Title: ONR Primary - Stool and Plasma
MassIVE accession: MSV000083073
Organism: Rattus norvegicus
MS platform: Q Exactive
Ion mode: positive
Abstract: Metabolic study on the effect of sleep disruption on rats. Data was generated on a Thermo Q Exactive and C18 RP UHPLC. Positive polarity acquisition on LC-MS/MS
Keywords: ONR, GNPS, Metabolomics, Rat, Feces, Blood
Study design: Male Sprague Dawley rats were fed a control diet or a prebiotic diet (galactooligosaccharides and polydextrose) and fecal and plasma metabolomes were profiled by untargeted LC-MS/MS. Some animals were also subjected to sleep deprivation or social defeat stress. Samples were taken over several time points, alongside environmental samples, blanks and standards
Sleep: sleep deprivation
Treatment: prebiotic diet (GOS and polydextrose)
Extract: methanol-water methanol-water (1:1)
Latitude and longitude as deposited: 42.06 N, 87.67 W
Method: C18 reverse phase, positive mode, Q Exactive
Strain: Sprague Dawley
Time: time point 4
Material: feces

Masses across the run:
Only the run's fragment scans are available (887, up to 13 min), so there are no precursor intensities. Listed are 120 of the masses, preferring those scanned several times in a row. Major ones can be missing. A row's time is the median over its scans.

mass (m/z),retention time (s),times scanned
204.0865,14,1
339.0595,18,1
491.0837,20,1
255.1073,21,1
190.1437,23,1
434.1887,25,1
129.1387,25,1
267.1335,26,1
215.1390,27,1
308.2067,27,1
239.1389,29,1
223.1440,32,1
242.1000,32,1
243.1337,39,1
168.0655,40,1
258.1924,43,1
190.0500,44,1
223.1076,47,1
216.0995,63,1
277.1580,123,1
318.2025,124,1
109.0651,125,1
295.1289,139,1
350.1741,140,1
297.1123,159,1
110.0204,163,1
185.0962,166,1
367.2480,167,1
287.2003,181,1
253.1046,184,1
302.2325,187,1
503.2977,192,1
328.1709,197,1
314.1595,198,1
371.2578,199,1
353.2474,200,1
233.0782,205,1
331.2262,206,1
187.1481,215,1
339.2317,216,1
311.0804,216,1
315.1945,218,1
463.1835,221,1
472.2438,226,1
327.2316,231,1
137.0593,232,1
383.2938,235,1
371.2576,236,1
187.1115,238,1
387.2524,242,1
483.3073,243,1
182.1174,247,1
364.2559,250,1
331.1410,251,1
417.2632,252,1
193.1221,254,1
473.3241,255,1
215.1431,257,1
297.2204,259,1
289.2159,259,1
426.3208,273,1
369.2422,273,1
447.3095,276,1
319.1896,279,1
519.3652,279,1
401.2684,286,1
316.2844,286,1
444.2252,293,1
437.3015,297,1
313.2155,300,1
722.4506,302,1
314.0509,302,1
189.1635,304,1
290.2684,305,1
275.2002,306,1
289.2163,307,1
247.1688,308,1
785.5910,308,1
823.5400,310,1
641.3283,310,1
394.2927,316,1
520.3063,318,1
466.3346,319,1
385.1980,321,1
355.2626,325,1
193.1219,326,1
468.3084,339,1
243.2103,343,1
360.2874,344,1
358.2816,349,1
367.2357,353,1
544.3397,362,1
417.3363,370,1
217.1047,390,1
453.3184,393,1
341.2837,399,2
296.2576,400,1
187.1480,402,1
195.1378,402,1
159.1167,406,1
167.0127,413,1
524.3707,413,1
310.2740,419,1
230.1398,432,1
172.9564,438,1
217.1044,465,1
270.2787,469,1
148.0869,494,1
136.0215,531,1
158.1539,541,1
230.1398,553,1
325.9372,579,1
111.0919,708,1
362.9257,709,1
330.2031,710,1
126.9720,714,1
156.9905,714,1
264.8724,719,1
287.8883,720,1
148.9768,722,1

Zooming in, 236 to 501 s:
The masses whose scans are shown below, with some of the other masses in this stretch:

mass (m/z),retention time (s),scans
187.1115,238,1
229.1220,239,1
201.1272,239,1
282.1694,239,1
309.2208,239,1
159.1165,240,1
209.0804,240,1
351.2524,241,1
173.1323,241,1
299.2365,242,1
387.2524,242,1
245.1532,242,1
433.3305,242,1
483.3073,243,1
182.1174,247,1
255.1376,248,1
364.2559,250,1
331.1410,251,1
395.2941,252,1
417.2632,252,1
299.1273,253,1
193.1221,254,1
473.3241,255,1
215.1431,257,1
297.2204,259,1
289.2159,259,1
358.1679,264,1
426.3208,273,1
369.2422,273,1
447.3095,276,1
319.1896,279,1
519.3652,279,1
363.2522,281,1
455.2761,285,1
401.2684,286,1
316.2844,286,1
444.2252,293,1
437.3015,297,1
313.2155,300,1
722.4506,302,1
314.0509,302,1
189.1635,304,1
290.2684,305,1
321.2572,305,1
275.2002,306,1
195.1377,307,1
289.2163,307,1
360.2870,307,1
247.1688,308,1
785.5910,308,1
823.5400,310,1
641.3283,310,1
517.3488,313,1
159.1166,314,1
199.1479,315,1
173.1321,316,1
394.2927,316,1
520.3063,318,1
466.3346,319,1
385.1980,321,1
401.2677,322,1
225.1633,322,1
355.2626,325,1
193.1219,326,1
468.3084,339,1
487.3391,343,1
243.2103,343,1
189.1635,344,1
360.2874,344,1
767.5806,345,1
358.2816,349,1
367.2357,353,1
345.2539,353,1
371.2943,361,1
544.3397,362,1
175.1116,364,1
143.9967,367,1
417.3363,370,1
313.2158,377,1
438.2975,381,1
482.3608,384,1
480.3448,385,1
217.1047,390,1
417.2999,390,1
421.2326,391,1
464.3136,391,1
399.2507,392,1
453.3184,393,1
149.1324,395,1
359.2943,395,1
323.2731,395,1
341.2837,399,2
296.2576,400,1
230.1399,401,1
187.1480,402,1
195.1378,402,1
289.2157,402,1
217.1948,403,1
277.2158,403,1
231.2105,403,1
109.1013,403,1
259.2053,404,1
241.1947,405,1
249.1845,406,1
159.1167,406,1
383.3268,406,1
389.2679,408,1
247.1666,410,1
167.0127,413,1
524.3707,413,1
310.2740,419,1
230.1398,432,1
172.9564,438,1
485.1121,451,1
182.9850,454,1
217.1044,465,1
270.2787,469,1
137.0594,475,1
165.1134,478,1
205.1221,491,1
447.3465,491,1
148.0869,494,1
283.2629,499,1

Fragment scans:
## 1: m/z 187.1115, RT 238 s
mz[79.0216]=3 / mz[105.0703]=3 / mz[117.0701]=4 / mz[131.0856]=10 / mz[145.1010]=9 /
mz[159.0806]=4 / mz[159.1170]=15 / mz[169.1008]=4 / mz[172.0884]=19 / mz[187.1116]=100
Ion formula C13H15O+; adduct and structure open. Estimated probability 0.98.
Peaks: 105.0703 C8H9+ loss of C5H6O | 117.0701 C9H9+ loss of C4H6O | 131.0856 C10H11+ loss of C3H4O | 145.1010 C11H13+ loss of C2H2O | 159.0806 C11H11O+ loss of C2H4 | 159.1170 C12H15+ loss of CO | 169.1008 C13H13+ loss of H2O | 172.0884 C12H12O+• | 187.1116 C13H15O+ (precursor)

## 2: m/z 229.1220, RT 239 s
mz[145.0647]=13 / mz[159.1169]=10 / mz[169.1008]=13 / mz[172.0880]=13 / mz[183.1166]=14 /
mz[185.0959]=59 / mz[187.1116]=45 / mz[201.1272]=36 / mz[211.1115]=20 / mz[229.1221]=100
Ion formula C15H17O2+; adduct and structure open. Estimated probability 1.00.
Peaks: 145.0647 C10H9O+ loss of C5H8O | 159.1169 C12H15+ loss of C3H2O2 | 169.1008 C13H13+ loss of C2H4O2 | 172.0880 C12H12O+• | 183.1166 C14H15+ loss of CH2O2 | 185.0959 C13H13O+ loss of C2H4O | 187.1116 C13H15O+ loss of C2H2O | 201.1272 C14H17O+ loss of CO | 211.1115 C15H15O+ loss of H2O | 229.1221 C15H17O2+ (precursor)

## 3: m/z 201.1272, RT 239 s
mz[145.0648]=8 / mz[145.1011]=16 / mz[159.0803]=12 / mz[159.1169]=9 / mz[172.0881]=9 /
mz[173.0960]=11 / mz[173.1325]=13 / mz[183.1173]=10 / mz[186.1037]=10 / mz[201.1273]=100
Ion formula C14H17O+; adduct and structure open. Estimated probability 0.99.
Peaks: 145.0648 C10H9O+ loss of C4H8 | 145.1011 C11H13+ loss of C3H4O | 159.0803 C11H11O+ loss of C3H6 | 159.1169 C12H15+ loss of C2H2O | 172.0881 C12H12O+• | 173.0960 C12H13O+ loss of C2H4 | 173.1325 C13H17+ loss of CO | 183.1173 C14H15+ loss of H2O | 186.1037 C13H14O+• | 201.1273 C14H17O+ (precursor)

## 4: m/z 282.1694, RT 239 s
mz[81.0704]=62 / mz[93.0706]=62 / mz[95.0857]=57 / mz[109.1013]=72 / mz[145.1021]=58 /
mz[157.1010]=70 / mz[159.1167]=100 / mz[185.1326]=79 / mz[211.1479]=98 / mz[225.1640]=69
Ion C15H24NO4+, likely [M+NH4]+ of C15H20O4; structure open. Estimated probability 0.77.
Peaks: 81.0704 C6H9+ | 93.0706 C7H9+ | 95.0857 C7H11+ | 109.1013 C8H13+ | 145.1021 C11H13+ | 157.1010 C12H13+ | 159.1167 C12H15+ | 185.1326 C14H17+

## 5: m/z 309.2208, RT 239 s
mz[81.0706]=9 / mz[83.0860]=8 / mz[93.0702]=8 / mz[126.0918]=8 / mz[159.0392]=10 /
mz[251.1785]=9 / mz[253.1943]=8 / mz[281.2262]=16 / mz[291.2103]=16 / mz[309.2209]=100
Ion formula C22H29O+; adduct and structure open. Estimated probability 0.99.
Peaks: 81.0706 C6H9+ | 83.0860 C6H11+ | 93.0702 C7H9+ | 281.2262 C21H29+ loss of CO | 291.2103 C22H27+ loss of H2O | 309.2209 C22H29O+ (precursor)

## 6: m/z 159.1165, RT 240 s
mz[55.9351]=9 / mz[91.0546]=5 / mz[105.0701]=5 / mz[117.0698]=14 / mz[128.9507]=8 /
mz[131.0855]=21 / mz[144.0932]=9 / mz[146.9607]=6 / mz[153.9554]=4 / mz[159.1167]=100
Ion formula C12H15+; adduct and structure open. Estimated probability 1.00.
Structure candidates for C12H16O [M+H-H2O]+, most likely first: 4,6-dimethyl-1,2,3,4-tetrahydronaphthalen-1-ol, Cc1ccc2c(c1)C(C)CCC2O, p=9% | 1,6-dimethyl-3,4-dihydro-2H-naphthalen-1-ol, Cc1ccc2c(c1)CCCC2(C)O, p=9% | 4,5-dimethyl-1,2,3,4-tetrahydronaphthalen-1-ol, Cc1cccc2c1C(C)CCC2O, p=5% | 2,2,5-trimethyl-1,3-dihydroinden-1-ol, Cc1ccc2c(c1)CC(C)(C)C2O, p=3% | something else, p=74%
Peaks: 91.0546 C7H7+ loss of C5H8 | 105.0701 C8H9+ loss of C4H6 | 117.0698 C9H9+ loss of C3H6 | 131.0855 C10H11+ loss of C2H4 | 144.0932 C11H12+• | 159.1167 C12H15+ (precursor)

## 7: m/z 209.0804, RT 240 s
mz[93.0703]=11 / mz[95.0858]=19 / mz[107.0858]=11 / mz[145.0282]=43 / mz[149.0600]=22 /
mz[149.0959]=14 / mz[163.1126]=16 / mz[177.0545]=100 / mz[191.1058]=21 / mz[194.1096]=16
[M+H]+ of C11H12O4; a weak lead is Methyl ferulate, COC(=O)C=Cc1ccc(O)c(OC)c1 or something close to it. Estimated probability 0.68.
Structure candidates for C11H12O4 [M+H]+, most likely first: Methyl ferulate, COC(=O)C=Cc1ccc(O)c(OC)c1, p=36% | something else, p=64%
Peaks: 93.0703 C7H9+ | 95.0858 C7H11+ | 107.0858 C8H11+ | 145.0282 C9H5O2+ | 149.0600 C9H9O2+ loss of C2H4O2 | 177.0545 C10H9O3+ loss of CH4O

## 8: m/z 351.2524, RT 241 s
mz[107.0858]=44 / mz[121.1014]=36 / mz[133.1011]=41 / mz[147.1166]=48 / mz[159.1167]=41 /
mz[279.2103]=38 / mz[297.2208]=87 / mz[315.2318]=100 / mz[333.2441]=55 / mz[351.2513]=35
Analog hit: aphidicolin | CC1(CO)C(O)CCC2(C)C1CCC1CC3CC12CCC3(O)CO | [M+H-H2O]+ | delta +30.0106 | +CH2O. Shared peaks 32, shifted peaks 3. That gives C21H35O4+. The link is tentative.
Peaks: 107.0858 C8H11+ | 121.1014 C9H13+ | 133.1011 C10H13+ | 147.1166 C11H15+ | 159.1167 C12H15+ | 297.2208 C21H29O+ loss of 3 H2O | 315.2318 C21H31O2+ loss of 2 H2O | 333.2441 C21H33O3+ loss of H2O | 351.2513 C21H35O4+ (precursor)

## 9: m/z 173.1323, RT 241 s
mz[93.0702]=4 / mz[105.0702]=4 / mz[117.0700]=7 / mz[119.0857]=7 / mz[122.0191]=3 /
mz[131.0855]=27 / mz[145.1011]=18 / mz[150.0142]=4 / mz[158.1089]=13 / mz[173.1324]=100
Ion formula C13H17+; adduct and structure open. Estimated probability 1.00.
Peaks: 93.0702 C7H9+ loss of C6H8 | 105.0702 C8H9+ loss of C5H8 | 117.0700 C9H9+ loss of C4H8 | 119.0857 C9H11+ loss of C4H6 | 131.0855 C10H11+ loss of C3H6 | 145.1011 C11H13+ loss of C2H4 | 158.1089 C12H14+• | 173.1324 C13H17+ (precursor)

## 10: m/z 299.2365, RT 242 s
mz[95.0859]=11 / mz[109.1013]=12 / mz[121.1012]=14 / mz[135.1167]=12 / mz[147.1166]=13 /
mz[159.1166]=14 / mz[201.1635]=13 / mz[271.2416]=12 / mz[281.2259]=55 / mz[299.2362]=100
Ion formula C21H31O+; adduct and structure open. Estimated probability 1.00.
Peaks: 95.0859 C7H11+ | 109.1013 C8H13+ | 121.1012 C9H13+ | 135.1167 C10H15+ | 147.1166 C11H15+ | 159.1166 C12H15+ | 201.1635 C15H21+ loss of C6H10O | 271.2416 C20H31+ loss of CO | 281.2259 C21H29+ loss of H2O | 299.2362 C21H31O+ (precursor)

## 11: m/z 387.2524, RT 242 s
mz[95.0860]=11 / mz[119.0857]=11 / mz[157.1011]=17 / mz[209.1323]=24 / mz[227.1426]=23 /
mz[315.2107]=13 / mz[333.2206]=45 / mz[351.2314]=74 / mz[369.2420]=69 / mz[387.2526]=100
Ion formula C24H35O4+; adduct and structure open. Estimated probability 1.00.
Structure candidates, most likely first: 3,12-Dioxo-5beta-chol-14-en-24-oic Acid, CC(CCC(=O)O)C1CC=C2C3CCC4CC(=O)CCC4(C)C3CC(=O)C21C as [M+H]+, p=9% | 12alpha-hydroxy-3,7-diketocholanic acid, CC(CCC(=O)O)C1CCC2C3C(=O)CC4CC(=O)CCC4(C)C3CC(O)C12C as [M+H-H2O]+, p=5% | something else, p=86%
Peaks: 95.0860 C7H11+ | 119.0857 C9H11+ | 157.1011 C12H13+ | 209.1323 C16H17+ | 227.1426 C16H19O+ | 315.2107 C24H27+ | 351.2314 C24H31O2+ loss of 2 H2O | 369.2420 C24H33O3+ loss of H2O | 387.2526 C24H35O4+ (precursor)

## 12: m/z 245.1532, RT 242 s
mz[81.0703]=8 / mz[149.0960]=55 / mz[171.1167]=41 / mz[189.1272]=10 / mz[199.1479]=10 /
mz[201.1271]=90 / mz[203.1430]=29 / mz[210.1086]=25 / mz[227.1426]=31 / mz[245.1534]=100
Ion formula C16H21O2+; adduct and structure open. Estimated probability 1.00.
Peaks: 81.0703 C6H9+ | 149.0960 C10H13O+ loss of C6H8O | 171.1167 C13H15+ loss of C3H6O2 | 189.1272 C13H17O+ loss of C3H4O | 199.1479 C15H19+ loss of CH2O2 | 201.1271 C14H17O+ loss of C2H4O | 203.1430 C14H19O+ loss of C2H2O | 227.1426 C16H19O+ loss of H2O | 245.1534 C16H21O2+ (precursor)

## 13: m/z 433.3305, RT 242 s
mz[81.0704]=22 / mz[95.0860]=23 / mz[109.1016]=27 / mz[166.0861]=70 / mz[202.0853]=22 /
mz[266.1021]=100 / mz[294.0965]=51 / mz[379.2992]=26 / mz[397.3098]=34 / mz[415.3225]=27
Ion formula C27H45O4+; adduct and structure open. Estimated probability 0.94.
Structure candidates for C27H44O4 [M+H]+, most likely first: Calcitetrol, C=C1C(=CC=C2CCCC3(C)C2CCC3C(C)CCC(O)C(C)(C)O)CC(O)CC1O, p=11% | CC1=C(CCC(C)CO)OC2CC3C4CCC5CC(O)C(O)CC5(C)C4CCC3(C)C12, p=5% | something else, p=84%
Peaks: 81.0704 C6H9+ | 95.0860 C7H11+ | 109.1016 C8H13+ | 379.2992 C27H39O+ loss of 3 H2O | 397.3098 C27H41O2+ loss of 2 H2O | 415.3225 C27H43O3+ loss of H2O

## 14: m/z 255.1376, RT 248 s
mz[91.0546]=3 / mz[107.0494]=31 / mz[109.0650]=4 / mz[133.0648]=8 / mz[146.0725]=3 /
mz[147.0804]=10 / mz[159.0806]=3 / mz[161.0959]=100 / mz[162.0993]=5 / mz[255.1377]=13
Ion formula C17H19O2+; adduct and structure open. Estimated probability 1.00.
Peaks: 107.0494 C7H7O+ | 133.0648 C9H9O+ | 147.0804 C10H11O+ | 161.0959 C11H13O+ loss of C6H6O | 255.1377 C17H19O2+ (precursor)

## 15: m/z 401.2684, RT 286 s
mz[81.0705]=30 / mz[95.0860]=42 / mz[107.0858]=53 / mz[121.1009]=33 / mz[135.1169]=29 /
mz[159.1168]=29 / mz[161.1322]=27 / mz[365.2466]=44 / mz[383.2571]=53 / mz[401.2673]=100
Ion formula C25H37O4+; adduct and structure open. Estimated probability 0.99.
Peaks: 81.0705 C6H9+ | 95.0860 C7H11+ | 107.0858 C8H11+ | 121.1009 C9H13+ | 135.1169 C10H15+ | 159.1168 C12H15+ | 161.1322 C12H17+ | 401.2673 C25H37O4+ (precursor)

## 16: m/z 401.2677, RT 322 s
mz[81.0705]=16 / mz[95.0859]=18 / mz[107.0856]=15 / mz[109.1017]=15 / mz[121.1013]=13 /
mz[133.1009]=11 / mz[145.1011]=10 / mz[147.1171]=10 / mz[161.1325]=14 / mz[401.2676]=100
Ion formula C25H37O4+; adduct and structure open. Estimated probability 0.92.
Peaks: 81.0705 C6H9+ | 95.0859 C7H11+ | 107.0856 C8H11+ | 109.1017 C8H13+ | 121.1013 C9H13+ | 133.1009 C10H13+ | 145.1011 C11H13+ | 147.1171 C11H15+ | 161.1325 C12H17+ | 401.2676 C25H37O4+ (precursor)

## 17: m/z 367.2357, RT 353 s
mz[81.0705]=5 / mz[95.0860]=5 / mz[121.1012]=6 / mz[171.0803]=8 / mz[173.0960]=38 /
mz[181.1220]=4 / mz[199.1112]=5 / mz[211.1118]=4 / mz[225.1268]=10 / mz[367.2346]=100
Ion C21H32N2NaO2+, likely [M+Na]+ of C21H32N2O2; structure open. Estimated probability 0.92. Likely class: Indoles and derivatives. This ion alone may not settle the call.
Peaks: 81.0705 C6H9+ | 95.0860 C7H11+ | 121.1012 C9H13+ | 171.0803 C12H11O+ | 173.0960 C12H13O+ | 181.1220 C11H17O2+ | 199.1112 C14H15O+ | 211.1118 C15H15O+ | 225.1268 C16H17O+ | 367.2346 C21H32N2NaO2+ (precursor)

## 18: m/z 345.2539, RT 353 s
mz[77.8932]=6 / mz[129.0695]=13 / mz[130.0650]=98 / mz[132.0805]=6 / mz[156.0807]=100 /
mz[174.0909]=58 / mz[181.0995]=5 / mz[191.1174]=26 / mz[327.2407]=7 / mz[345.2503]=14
Appears at about the same time as scan 17, and together they fit one molecule, C21H32N2O2, as [M+Na]+ there and [M+H]+ here. The ion is then C21H33N2O2+.
Structure candidates for C21H32N2O2 [M+H]+, most likely first: CCCCCCCCCC(=O)NC(CO)Cc1c[nH]c2ccccc12 (in silico), p=21% | something else, p=79%
Peaks: 129.0695 C10H9+ | 130.0650 C9H8N+ | 132.0805 C9H10N+ | 156.0807 C11H10N+ | 174.0909 C11H12NO+ | 191.1174 C11H15N2O+ | 345.2503 C21H33N2O2+ (precursor)

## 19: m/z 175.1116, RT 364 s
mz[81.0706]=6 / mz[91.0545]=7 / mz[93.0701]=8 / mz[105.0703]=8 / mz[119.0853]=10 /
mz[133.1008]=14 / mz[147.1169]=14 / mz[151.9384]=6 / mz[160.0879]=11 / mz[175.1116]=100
Ion formula C12H15O+; adduct and structure open. Estimated probability 0.99.
Peaks: 81.0706 C6H9+ loss of C6H6O | 91.0545 C7H7+ loss of C5H8O | 93.0701 C7H9+ loss of C5H6O | 105.0703 C8H9+ loss of C4H6O | 119.0853 C9H11+ loss of C3H4O | 133.1008 C10H13+ loss of C2H2O | 147.1169 C11H15+ loss of CO | 160.0879 C11H12O+• | 175.1116 C12H15O+ (precursor)

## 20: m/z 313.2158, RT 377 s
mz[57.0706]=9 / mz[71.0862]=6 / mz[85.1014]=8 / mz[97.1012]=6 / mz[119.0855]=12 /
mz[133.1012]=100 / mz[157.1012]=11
Ion formula C21H29O2+; adduct and structure open. Estimated probability 1.00.
Structure candidates for C21H28O2 [M+H]+, most likely first: CC(=O)OC1CCC2C3CCc4cc(C)ccc4C3CCC12C, p=13% | CC(=O)OC1CCC2C3CCc4c(C)cccc4C3CCC12C, p=8% | something else, p=79%
Peaks: 57.0706 C4H9+ | 71.0862 C5H11+ | 85.1014 C6H13+ | 97.1012 C7H13+ | 119.0855 C9H11+ | 133.1012 C10H13+ | 157.1012 C12H13+

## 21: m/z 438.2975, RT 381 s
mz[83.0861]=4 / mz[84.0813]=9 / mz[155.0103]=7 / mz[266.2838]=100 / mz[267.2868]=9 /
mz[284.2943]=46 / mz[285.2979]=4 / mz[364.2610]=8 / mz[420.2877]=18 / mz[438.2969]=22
[M+H]+ of LPE O-16:1, C21H44NO6P; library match, given at the level the spectrum supports.
Peaks: 83.0861 C6H11+ | 84.0813 C5H10N+ | 155.0103 C3H8O5P+ | 266.2838 C18H36N+ | 284.2943 C18H38NO+ | 364.2610 C18H39NO4P+ loss of C3H6O2 | 420.2877 C21H43NO5P+ loss of H2O | 438.2969 C21H45NO6P+ (precursor)

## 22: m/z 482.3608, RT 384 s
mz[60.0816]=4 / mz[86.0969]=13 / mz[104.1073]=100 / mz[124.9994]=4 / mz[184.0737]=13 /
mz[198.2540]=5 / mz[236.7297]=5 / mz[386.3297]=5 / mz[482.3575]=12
Lipid LPC O-16:0 (C24H52NO6P, [M+H]+), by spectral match.
Peaks: 60.0816 C3H10N+ | 86.0969 C5H12N+ | 104.1073 C5H14NO+ | 124.9994 C2H6O4P+ | 184.0737 C5H15NO4P+ | 482.3575 C24H53NO6P+ (precursor)

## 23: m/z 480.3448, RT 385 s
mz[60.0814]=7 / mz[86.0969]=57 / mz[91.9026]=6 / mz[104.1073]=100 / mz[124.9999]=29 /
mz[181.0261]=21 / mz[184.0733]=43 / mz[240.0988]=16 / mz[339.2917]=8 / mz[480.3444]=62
Ion C24H51NO6P+, likely [M+H]+ of C24H50NO6P; structure open. Estimated probability 0.97.
Peaks: 60.0814 C3H10N+ | 86.0969 C5H12N+ | 104.1073 C5H14NO+ | 124.9999 C2H6O4P+ | 181.0261 C5H10O5P+ | 184.0733 C5H15NO4P+ | 480.3444 C24H51NO6P+ (precursor)

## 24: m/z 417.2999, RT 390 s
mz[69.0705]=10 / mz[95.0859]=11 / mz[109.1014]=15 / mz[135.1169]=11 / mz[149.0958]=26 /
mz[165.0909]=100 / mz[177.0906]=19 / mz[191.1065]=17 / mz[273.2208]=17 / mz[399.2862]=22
Ion formula C26H41O4+; adduct and structure open. Estimated probability 1.00. Likely class: Prenol lipids.
Peaks: 69.0705 C5H9+ | 95.0859 C7H11+ | 109.1014 C8H13+ | 135.1169 C10H15+ | 149.0958 C10H13O+ | 165.0909 C10H13O2+ | 177.0906 C11H13O2+ | 191.1065 C12H15O2+ | 273.2208 C19H29O+

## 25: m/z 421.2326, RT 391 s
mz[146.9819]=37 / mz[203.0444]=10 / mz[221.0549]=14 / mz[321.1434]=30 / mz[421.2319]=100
Ion C18H39NaO7P+, likely [M+Na]+ of C18H39O7P; structure open. Estimated probability 1.00.
Structure candidates for C18H39O7P [M+Na]+, most likely first: Tri(butoxyethyl)phosphate, CCCCOCCOP(=O)(OCCOCCCC)OCCOCCCC, p=17% | something else, p=83%
Peaks: 146.9819 C2H5NaO4P+ | 203.0444 C6H13NaO4P+ | 221.0549 C6H15NaO5P+ | 321.1434 C12H27NaO6P+ | 421.2319 C18H39NaO7P+ (precursor)

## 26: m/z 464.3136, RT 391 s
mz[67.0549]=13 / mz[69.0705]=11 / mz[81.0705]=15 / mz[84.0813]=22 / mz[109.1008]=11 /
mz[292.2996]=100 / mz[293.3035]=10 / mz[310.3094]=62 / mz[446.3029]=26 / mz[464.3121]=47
Lipid LPE O-18:2 (C23H46NO6P, [M+H]+); chains and positions are not fixed. Estimated probability 0.94.
Peaks: 67.0549 C5H7+ | 69.0705 C5H9+ | 81.0705 C6H9+ | 84.0813 C5H10N+ | 109.1008 C8H13+ | 292.2996 C20H38N+ | 446.3029 C23H45NO5P+ loss of H2O | 464.3121 C23H47NO6P+ (precursor)

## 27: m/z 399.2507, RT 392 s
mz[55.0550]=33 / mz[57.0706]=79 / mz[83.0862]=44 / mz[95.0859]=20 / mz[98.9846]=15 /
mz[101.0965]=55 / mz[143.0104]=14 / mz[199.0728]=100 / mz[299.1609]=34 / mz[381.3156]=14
Comes out with scan 25, and the two masses fit one molecule, C18H39O7P, as [M+Na]+ there and [M+H]+ here. [M+H]+ of C18H39O7P: Tri(butoxyethyl)phosphate, CCCCOCCOP(=O)(OCCOCCCC)OCCOCCCC. Estimated probability 0.94. Likely class: Organic phosphoric acids and derivatives.
Structure candidates for C18H39O7P [M+H]+, most likely first: Tri(butoxyethyl)phosphate, CCCCOCCOP(=O)(OCCOCCCC)OCCOCCCC, p=94% | something else, p=6%
Peaks: 55.0550 C4H7+ | 57.0706 C4H9+ from *CCCC | 83.0862 C6H11+ | 95.0859 C7H11+ | 98.9846 H4O4P+ | 101.0965 C6H13O+ from *CCOCCCC | 143.0104 C2H8O5P+ | 199.0728 C6H16O5P+

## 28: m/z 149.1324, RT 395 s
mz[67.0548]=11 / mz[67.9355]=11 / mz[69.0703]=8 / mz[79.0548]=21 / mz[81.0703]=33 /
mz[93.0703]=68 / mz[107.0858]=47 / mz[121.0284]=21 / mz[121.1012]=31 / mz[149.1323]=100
Ion formula C11H17+; adduct and structure open. Estimated probability 1.00.
Peaks: 67.0548 C5H7+ loss of C6H10 | 69.0703 C5H9+ loss of C6H8 | 79.0548 C6H7+ loss of C5H10 | 81.0703 C6H9+ loss of C5H8 | 93.0703 C7H9+ loss of C4H8 | 107.0858 C8H11+ loss of C3H6 | 121.1012 C9H13+ loss of C2H4 | 149.1323 C11H17+ (precursor)

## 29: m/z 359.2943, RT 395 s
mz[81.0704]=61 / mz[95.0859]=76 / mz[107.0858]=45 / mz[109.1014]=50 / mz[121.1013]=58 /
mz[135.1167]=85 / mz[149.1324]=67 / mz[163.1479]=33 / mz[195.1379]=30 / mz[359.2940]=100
[M+H-H2O]+, C24H40O3, CC(CCC(=O)O)C1CCC2C3CCC4CC(O)CCC4(C)C3CCC12C, Lithocholic acid [level 2].
Peaks: 81.0704 C6H9+ | 95.0859 C7H11+ | 107.0858 C8H11+ | 109.1014 C8H13+ | 121.1013 C9H13+ | 135.1167 C10H15+ | 149.1324 C11H17+ | 163.1479 C12H19+ | 195.1379 C12H19O2+ | 359.2940 C24H39O2+ (precursor)

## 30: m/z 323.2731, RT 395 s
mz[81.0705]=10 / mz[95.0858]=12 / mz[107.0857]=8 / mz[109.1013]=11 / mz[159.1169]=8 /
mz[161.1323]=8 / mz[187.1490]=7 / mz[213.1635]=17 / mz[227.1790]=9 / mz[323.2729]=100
Ion formula C24H35+; adduct and structure open. Estimated probability 0.94.
Peaks: 81.0705 C6H9+ | 95.0858 C7H11+ | 107.0857 C8H11+ | 109.1013 C8H13+ | 159.1169 C12H15+ | 161.1323 C12H17+ | 187.1490 C14H19+ | 213.1635 C16H21+ | 227.1790 C17H23+ loss of C7H12 | 323.2729 C24H35+ (precursor)

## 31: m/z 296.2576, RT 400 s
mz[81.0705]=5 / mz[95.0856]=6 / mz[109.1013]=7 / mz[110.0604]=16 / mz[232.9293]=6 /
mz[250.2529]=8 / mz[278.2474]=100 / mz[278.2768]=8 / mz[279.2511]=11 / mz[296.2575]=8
Ion C18H34NO2+, likely [M+H]+ of C18H33NO2; structure open. Estimated probability 0.82.
Peaks: 81.0705 C6H9+ | 95.0856 C7H11+ | 109.1013 C8H13+ | 110.0604 C6H8NO+ | 250.2529 C17H32N+ loss of CH2O2 | 278.2474 C18H32NO+ loss of H2O | 296.2575 C18H34NO2+ (precursor)

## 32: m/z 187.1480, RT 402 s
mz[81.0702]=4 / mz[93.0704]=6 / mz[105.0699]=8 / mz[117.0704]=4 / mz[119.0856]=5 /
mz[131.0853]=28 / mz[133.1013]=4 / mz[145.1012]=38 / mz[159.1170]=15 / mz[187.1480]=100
Ion formula C14H19+; adduct and structure open. Estimated probability 1.00.
Peaks: 81.0702 C6H9+ | 93.0704 C7H9+ loss of C7H10 | 105.0699 C8H9+ loss of C6H10 | 117.0704 C9H9+ loss of C5H10 | 119.0856 C9H11+ loss of C5H8 | 131.0853 C10H11+ loss of C4H8 | 133.1013 C10H13+ loss of C4H6 | 145.1012 C11H13+ loss of C3H6 | 159.1170 C12H15+ loss of C2H4 | 187.1480 C14H19+ (precursor)

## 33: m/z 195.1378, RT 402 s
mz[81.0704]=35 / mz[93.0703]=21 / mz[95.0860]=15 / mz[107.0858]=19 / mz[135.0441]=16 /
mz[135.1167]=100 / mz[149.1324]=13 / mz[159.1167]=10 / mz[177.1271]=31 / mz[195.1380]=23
Ion formula C12H19O2+; adduct and structure open. Estimated probability 1.00.
Peaks: 81.0704 C6H9+ | 93.0703 C7H9+ | 95.0860 C7H11+ | 107.0858 C8H11+ loss of C4H8O2 | 135.1167 C10H15+ loss of C2H4O2 | 149.1324 C11H17+ loss of CH2O2 | 159.1167 C12H15+ loss of 2 H2O | 177.1271 C12H17O+ loss of H2O | 195.1380 C12H19O2+ (precursor)

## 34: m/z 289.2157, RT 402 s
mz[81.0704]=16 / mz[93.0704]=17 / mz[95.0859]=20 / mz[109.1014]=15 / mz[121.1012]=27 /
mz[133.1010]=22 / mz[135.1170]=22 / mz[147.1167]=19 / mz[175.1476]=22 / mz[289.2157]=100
Ion formula C19H29O2+; adduct and structure open. Estimated probability 1.00.
Peaks: 81.0704 C6H9+ | 93.0704 C7H9+ | 95.0859 C7H11+ | 109.1014 C8H13+ | 121.1012 C9H13+ | 133.1010 C10H13+ | 135.1170 C10H15+ | 147.1167 C11H15+ | 175.1476 C13H19+ | 289.2157 C19H29O2+ (precursor)

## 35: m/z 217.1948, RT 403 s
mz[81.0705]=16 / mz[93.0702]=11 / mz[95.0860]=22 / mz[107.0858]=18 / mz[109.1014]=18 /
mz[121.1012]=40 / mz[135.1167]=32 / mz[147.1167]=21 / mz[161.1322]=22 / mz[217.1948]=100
Ion formula C16H25+; adduct and structure open. Estimated probability 1.00.
Peaks: 81.0705 C6H9+ | 93.0702 C7H9+ | 95.0860 C7H11+ | 107.0858 C8H11+ | 109.1014 C8H13+ | 121.1012 C9H13+ loss of C7H12 | 135.1167 C10H15+ loss of C6H10 | 147.1167 C11H15+ loss of C5H10 | 161.1322 C12H17+ loss of C4H8 | 217.1948 C16H25+ (precursor)

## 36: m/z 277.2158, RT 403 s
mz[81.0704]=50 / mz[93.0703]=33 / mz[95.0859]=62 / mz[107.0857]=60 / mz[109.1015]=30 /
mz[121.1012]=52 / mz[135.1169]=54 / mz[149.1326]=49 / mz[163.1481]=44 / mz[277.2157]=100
Ion formula C18H29O2+; adduct and structure open. Estimated probability 1.00.
Peaks: 81.0704 C6H9+ | 93.0703 C7H9+ | 95.0859 C7H11+ | 107.0857 C8H11+ | 109.1015 C8H13+ | 121.1012 C9H13+ | 135.1169 C10H15+ | 149.1326 C11H17+ | 163.1481 C12H19+ | 277.2157 C18H29O2+ (precursor)

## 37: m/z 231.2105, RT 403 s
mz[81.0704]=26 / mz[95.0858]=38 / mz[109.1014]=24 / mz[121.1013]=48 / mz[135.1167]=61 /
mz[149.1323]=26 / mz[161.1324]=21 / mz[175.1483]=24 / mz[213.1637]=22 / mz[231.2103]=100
Ion formula C17H27+; adduct and structure open. Estimated probability 1.00.
Structure candidates for C17H28O [M+H-H2O]+, most likely first: OC1(C2CCC3CCCCC3C2)C2CCCCC21, p=11% | 8-(cyclohepten-1-yl)spiro[4.5]decan-8-ol, OC1(C2=CCCCCC2)CCC2(CCCC2)CC1, p=5% | di(cycloocten-1-yl)methanol, OC(C1=CCCCCCC1)C1=CCCCCCC1, p=4% | something else, p=80%
Peaks: 81.0704 C6H9+ | 95.0858 C7H11+ | 109.1014 C8H13+ | 121.1013 C9H13+ | 135.1167 C10H15+ loss of C7H12 | 149.1323 C11H17+ loss of C6H10 | 161.1324 C12H17+ loss of C5H10 | 175.1483 C13H19+ loss of C4H8 | 231.2103 C17H27+ (precursor)

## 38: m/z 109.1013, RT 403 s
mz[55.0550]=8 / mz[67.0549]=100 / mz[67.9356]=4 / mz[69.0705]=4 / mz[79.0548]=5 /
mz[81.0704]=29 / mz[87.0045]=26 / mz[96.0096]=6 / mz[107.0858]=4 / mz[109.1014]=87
Ion formula C8H13+; adduct and structure open. Estimated probability 1.00.
Peaks: 55.0550 C4H7+ loss of C4H6 | 67.0549 C5H7+ loss of C3H6 | 79.0548 C6H7+ loss of C2H6 | 81.0704 C6H9+ loss of C2H4 | 109.1014 C8H13+ (precursor)

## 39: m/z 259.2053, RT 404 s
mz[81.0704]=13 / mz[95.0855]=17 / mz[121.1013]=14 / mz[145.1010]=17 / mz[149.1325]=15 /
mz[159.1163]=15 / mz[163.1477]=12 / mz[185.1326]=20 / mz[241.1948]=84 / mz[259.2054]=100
Ion formula C18H27O+; adduct and structure open. Estimated probability 1.00.
Peaks: 81.0704 C6H9+ | 95.0855 C7H11+ | 121.1013 C9H13+ | 145.1010 C11H13+ | 149.1325 C11H17+ | 159.1163 C12H15+ | 163.1477 C12H19+ loss of C6H8O | 185.1326 C14H17+ loss of C4H10O | 241.1948 C18H25+ loss of H2O | 259.2054 C18H27O+ (precursor)

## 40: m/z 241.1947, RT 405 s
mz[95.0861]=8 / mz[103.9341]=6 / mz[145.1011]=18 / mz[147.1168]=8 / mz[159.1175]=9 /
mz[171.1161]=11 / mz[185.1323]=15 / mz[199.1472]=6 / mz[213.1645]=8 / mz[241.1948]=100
Ion formula C18H25+; adduct and structure open. Estimated probability 1.00.
Structure candidates, most likely first: CC12CCCC1C1CCC3=CC(O)CCC3=C1CC2 as [M+H-H2O]+, p=10% | 19 norandrosterone, CC12CCC3C4CCC(O)CC4CCC3C1CCC2=O as [M+H-2H2O]+, p=10% | CC1=CCC2C(C)(CCC3C(C)=CCCC32C)C1=O as [M+H-H2O]+, p=8% | CC12CCC3C4=C(CCCC4)CCC3C1CCC2=O as [M+H-H2O]+, p=4% | something else, p=68%
Peaks: 95.0861 C7H11+ | 145.1011 C11H13+ loss of C7H12 | 147.1168 C11H15+ loss of C7H10 | 159.1175 C12H15+ loss of C6H10 | 171.1161 C13H15+ loss of C5H10 | 185.1323 C14H17+ loss of C4H8 | 213.1645 C16H21+ loss of C2H4 | 241.1948 C18H25+ (precursor)

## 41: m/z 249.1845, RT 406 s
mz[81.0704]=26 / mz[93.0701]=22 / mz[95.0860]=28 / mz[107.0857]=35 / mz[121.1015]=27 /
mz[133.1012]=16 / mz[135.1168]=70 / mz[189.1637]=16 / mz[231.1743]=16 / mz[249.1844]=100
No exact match. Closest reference: FA 18:3;O ([M+H-H2O]+ 277.2162), shifted by -28.0313 (-C2H4). 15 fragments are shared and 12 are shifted. Ion formula C16H25O2+. The formula is firmer than the structure.
Peaks: 81.0704 C6H9+ | 93.0701 C7H9+ | 95.0860 C7H11+ | 107.0857 C8H11+ | 121.1015 C9H13+ | 133.1012 C10H13+ | 135.1168 C10H15+ | 189.1637 C14H21+ loss of C2H4O2 | 231.1743 C16H23O+ loss of H2O | 249.1844 C16H25O2+ (precursor)

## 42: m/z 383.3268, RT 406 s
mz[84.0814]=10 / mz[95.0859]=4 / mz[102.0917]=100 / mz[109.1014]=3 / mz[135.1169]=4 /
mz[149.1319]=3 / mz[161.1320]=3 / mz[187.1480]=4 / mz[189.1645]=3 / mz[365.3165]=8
Best ion formula, uncertain: C22H43N2O3+. Estimated probability 0.65.
Peaks: 84.0814 C5H10N+ | 102.0917 C5H12NO+ | 187.1480 C14H19+ | 365.3165 C22H41N2O2+ loss of H2O

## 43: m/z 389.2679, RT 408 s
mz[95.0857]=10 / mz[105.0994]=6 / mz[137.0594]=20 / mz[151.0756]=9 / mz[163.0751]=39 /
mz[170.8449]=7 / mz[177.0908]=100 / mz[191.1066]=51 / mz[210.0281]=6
Ion formula C24H37O4+; adduct and structure open. Estimated probability 0.96.
Peaks: 95.0857 C7H11+ | 137.0594 C8H9O2+ | 151.0756 C9H11O2+ | 163.0751 C10H11O2+ | 177.0908 C11H13O2+ | 191.1066 C12H15O2+

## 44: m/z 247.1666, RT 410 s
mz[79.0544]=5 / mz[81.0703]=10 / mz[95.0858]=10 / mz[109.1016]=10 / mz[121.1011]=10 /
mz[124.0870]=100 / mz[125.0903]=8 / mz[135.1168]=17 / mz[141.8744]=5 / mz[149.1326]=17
Ion formula C12H19N6+; adduct and structure open. Estimated probability 0.98.
Peaks: 79.0544 C6H7+ | 81.0703 C6H9+ | 95.0858 C7H11+ | 109.1016 C8H13+ | 124.0870 C6H10N3+

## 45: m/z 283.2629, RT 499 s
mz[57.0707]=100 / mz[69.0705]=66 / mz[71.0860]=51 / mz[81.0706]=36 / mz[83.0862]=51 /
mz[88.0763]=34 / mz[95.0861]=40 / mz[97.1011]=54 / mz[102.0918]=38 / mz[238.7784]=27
Ion formula C18H35O2+; adduct and structure open. Estimated probability 0.99.
Peaks: 57.0707 C4H9+ | 69.0705 C5H9+ | 71.0860 C5H11+ | 81.0706 C6H9+ | 83.0862 C6H11+ | 95.0861 C7H11+ | 97.1011 C7H13+

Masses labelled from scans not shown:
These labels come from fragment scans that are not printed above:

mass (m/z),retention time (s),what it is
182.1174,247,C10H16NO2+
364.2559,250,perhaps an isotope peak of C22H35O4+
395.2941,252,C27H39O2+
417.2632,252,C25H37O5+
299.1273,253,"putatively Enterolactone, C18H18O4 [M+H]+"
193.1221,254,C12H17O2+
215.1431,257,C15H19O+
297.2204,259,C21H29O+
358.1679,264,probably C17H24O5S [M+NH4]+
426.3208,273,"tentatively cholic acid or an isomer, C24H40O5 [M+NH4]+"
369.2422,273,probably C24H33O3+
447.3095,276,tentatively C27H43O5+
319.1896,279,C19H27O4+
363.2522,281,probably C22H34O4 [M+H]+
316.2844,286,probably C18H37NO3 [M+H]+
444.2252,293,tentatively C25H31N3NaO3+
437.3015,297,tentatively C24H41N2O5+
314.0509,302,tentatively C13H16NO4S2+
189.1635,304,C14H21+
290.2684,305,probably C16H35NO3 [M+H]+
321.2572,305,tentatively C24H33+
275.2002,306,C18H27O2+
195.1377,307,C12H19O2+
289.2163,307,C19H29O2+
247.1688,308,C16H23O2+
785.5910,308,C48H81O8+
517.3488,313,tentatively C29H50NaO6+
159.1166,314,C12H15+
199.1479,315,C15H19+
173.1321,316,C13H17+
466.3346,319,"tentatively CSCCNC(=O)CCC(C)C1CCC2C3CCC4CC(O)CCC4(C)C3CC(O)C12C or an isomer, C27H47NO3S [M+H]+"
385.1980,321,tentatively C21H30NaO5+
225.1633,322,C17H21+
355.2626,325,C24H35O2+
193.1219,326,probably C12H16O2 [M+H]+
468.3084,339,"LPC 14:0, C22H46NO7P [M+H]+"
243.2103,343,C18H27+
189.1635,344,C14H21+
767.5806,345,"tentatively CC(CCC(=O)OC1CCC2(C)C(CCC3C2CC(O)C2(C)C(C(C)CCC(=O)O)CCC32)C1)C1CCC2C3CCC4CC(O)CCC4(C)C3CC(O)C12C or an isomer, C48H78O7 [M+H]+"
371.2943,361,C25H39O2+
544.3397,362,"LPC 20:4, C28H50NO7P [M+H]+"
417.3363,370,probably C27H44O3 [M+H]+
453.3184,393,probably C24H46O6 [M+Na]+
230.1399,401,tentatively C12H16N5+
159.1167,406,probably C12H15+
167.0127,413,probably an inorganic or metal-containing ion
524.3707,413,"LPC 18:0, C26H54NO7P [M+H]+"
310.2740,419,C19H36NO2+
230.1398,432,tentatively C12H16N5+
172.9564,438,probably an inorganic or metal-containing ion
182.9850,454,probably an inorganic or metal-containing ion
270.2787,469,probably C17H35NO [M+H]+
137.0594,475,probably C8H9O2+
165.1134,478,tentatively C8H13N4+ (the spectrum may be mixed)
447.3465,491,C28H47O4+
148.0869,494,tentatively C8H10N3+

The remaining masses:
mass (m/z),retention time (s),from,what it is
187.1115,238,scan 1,C13H15O+
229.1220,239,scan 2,C15H17O2+
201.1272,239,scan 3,C14H17O+
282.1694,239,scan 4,probably C15H20O4 [M+NH4]+
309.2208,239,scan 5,C22H29O+
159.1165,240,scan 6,C12H15+
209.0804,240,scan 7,"tentatively Methyl ferulate or an isomer, C11H12O4 [M+H]+"
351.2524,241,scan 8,C21H35O4+
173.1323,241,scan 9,C13H17+
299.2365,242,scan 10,C21H31O+
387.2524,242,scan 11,C24H35O4+
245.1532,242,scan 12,C16H21O2+
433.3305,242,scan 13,C27H45O4+
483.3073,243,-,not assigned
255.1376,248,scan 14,C17H19O2+
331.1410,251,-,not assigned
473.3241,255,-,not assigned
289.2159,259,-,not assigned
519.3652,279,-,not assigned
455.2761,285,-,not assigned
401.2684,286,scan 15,C25H37O4+
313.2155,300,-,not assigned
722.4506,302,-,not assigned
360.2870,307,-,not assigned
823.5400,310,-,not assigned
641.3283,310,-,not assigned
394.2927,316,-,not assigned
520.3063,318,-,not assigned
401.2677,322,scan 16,C25H37O4+
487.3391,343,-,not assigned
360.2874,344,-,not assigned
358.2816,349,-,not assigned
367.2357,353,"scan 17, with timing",probably [M+Na]+ of the molecule that gives 345.2539 (C21H32N2O2)
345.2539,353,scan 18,probably C21H32N2O2 [M+H]+
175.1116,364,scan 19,C12H15O+
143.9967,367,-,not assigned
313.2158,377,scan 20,C21H29O2+
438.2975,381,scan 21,"putatively LPE O-16:1, C21H44NO6P [M+H]+"
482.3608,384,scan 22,"putatively LPC O-16:0, C24H52NO6P [M+H]+"
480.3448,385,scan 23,probably C24H50NO6P [M+H]+
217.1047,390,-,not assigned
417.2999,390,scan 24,C26H41O4+
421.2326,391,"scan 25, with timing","probably [M+Na]+ of the molecule that gives 399.2507 (Tri(butoxyethyl)phosphate), usually a lab contaminant"
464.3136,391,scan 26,"LPE O-18:2, C23H46NO6P [M+H]+"
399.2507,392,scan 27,"Tri(butoxyethyl)phosphate, C18H39O7P [M+H]+, usually a lab contaminant"
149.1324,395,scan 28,C11H17+
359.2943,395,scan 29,"putatively Lithocholic acid, C24H40O3 [M+H-H2O]+"
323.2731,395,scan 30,C24H35+
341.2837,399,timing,probably [M+H-2H2O]+ of the molecule that gives 359.2943 (putatively Lithocholic acid)
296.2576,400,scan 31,probably C18H33NO2 [M+H]+
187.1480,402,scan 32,C14H19+
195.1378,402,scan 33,C12H19O2+
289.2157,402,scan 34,C19H29O2+
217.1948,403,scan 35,C16H25+
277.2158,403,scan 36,C18H29O2+
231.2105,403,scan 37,C17H27+
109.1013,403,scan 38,C8H13+
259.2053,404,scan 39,C18H27O+
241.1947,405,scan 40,C18H25+
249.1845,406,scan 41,C16H25O2+
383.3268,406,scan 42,tentatively C22H43N2O3+
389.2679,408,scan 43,C24H37O4+
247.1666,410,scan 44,C12H19N6+
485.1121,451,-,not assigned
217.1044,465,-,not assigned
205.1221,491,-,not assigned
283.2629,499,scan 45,C18H35O2+

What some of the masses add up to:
- At 353 s, 2 masses probably come from one molecule, C21H32N2O2: 345.2539 [M+H]+ and 367.2357 [M+Na]+.
- At 392 s, 2 masses probably come from one molecule, Tri(butoxyethyl)phosphate (C18H39O7P), usually a lab contaminant: 399.2507 [M+H]+ and 421.2326 [M+Na]+.
- At 395 s, 2 masses probably come from one molecule, putatively Lithocholic acid (C24H40O3): 359.2943 [M+H-H2O]+ and 341.2837 [M+H-2H2O]+.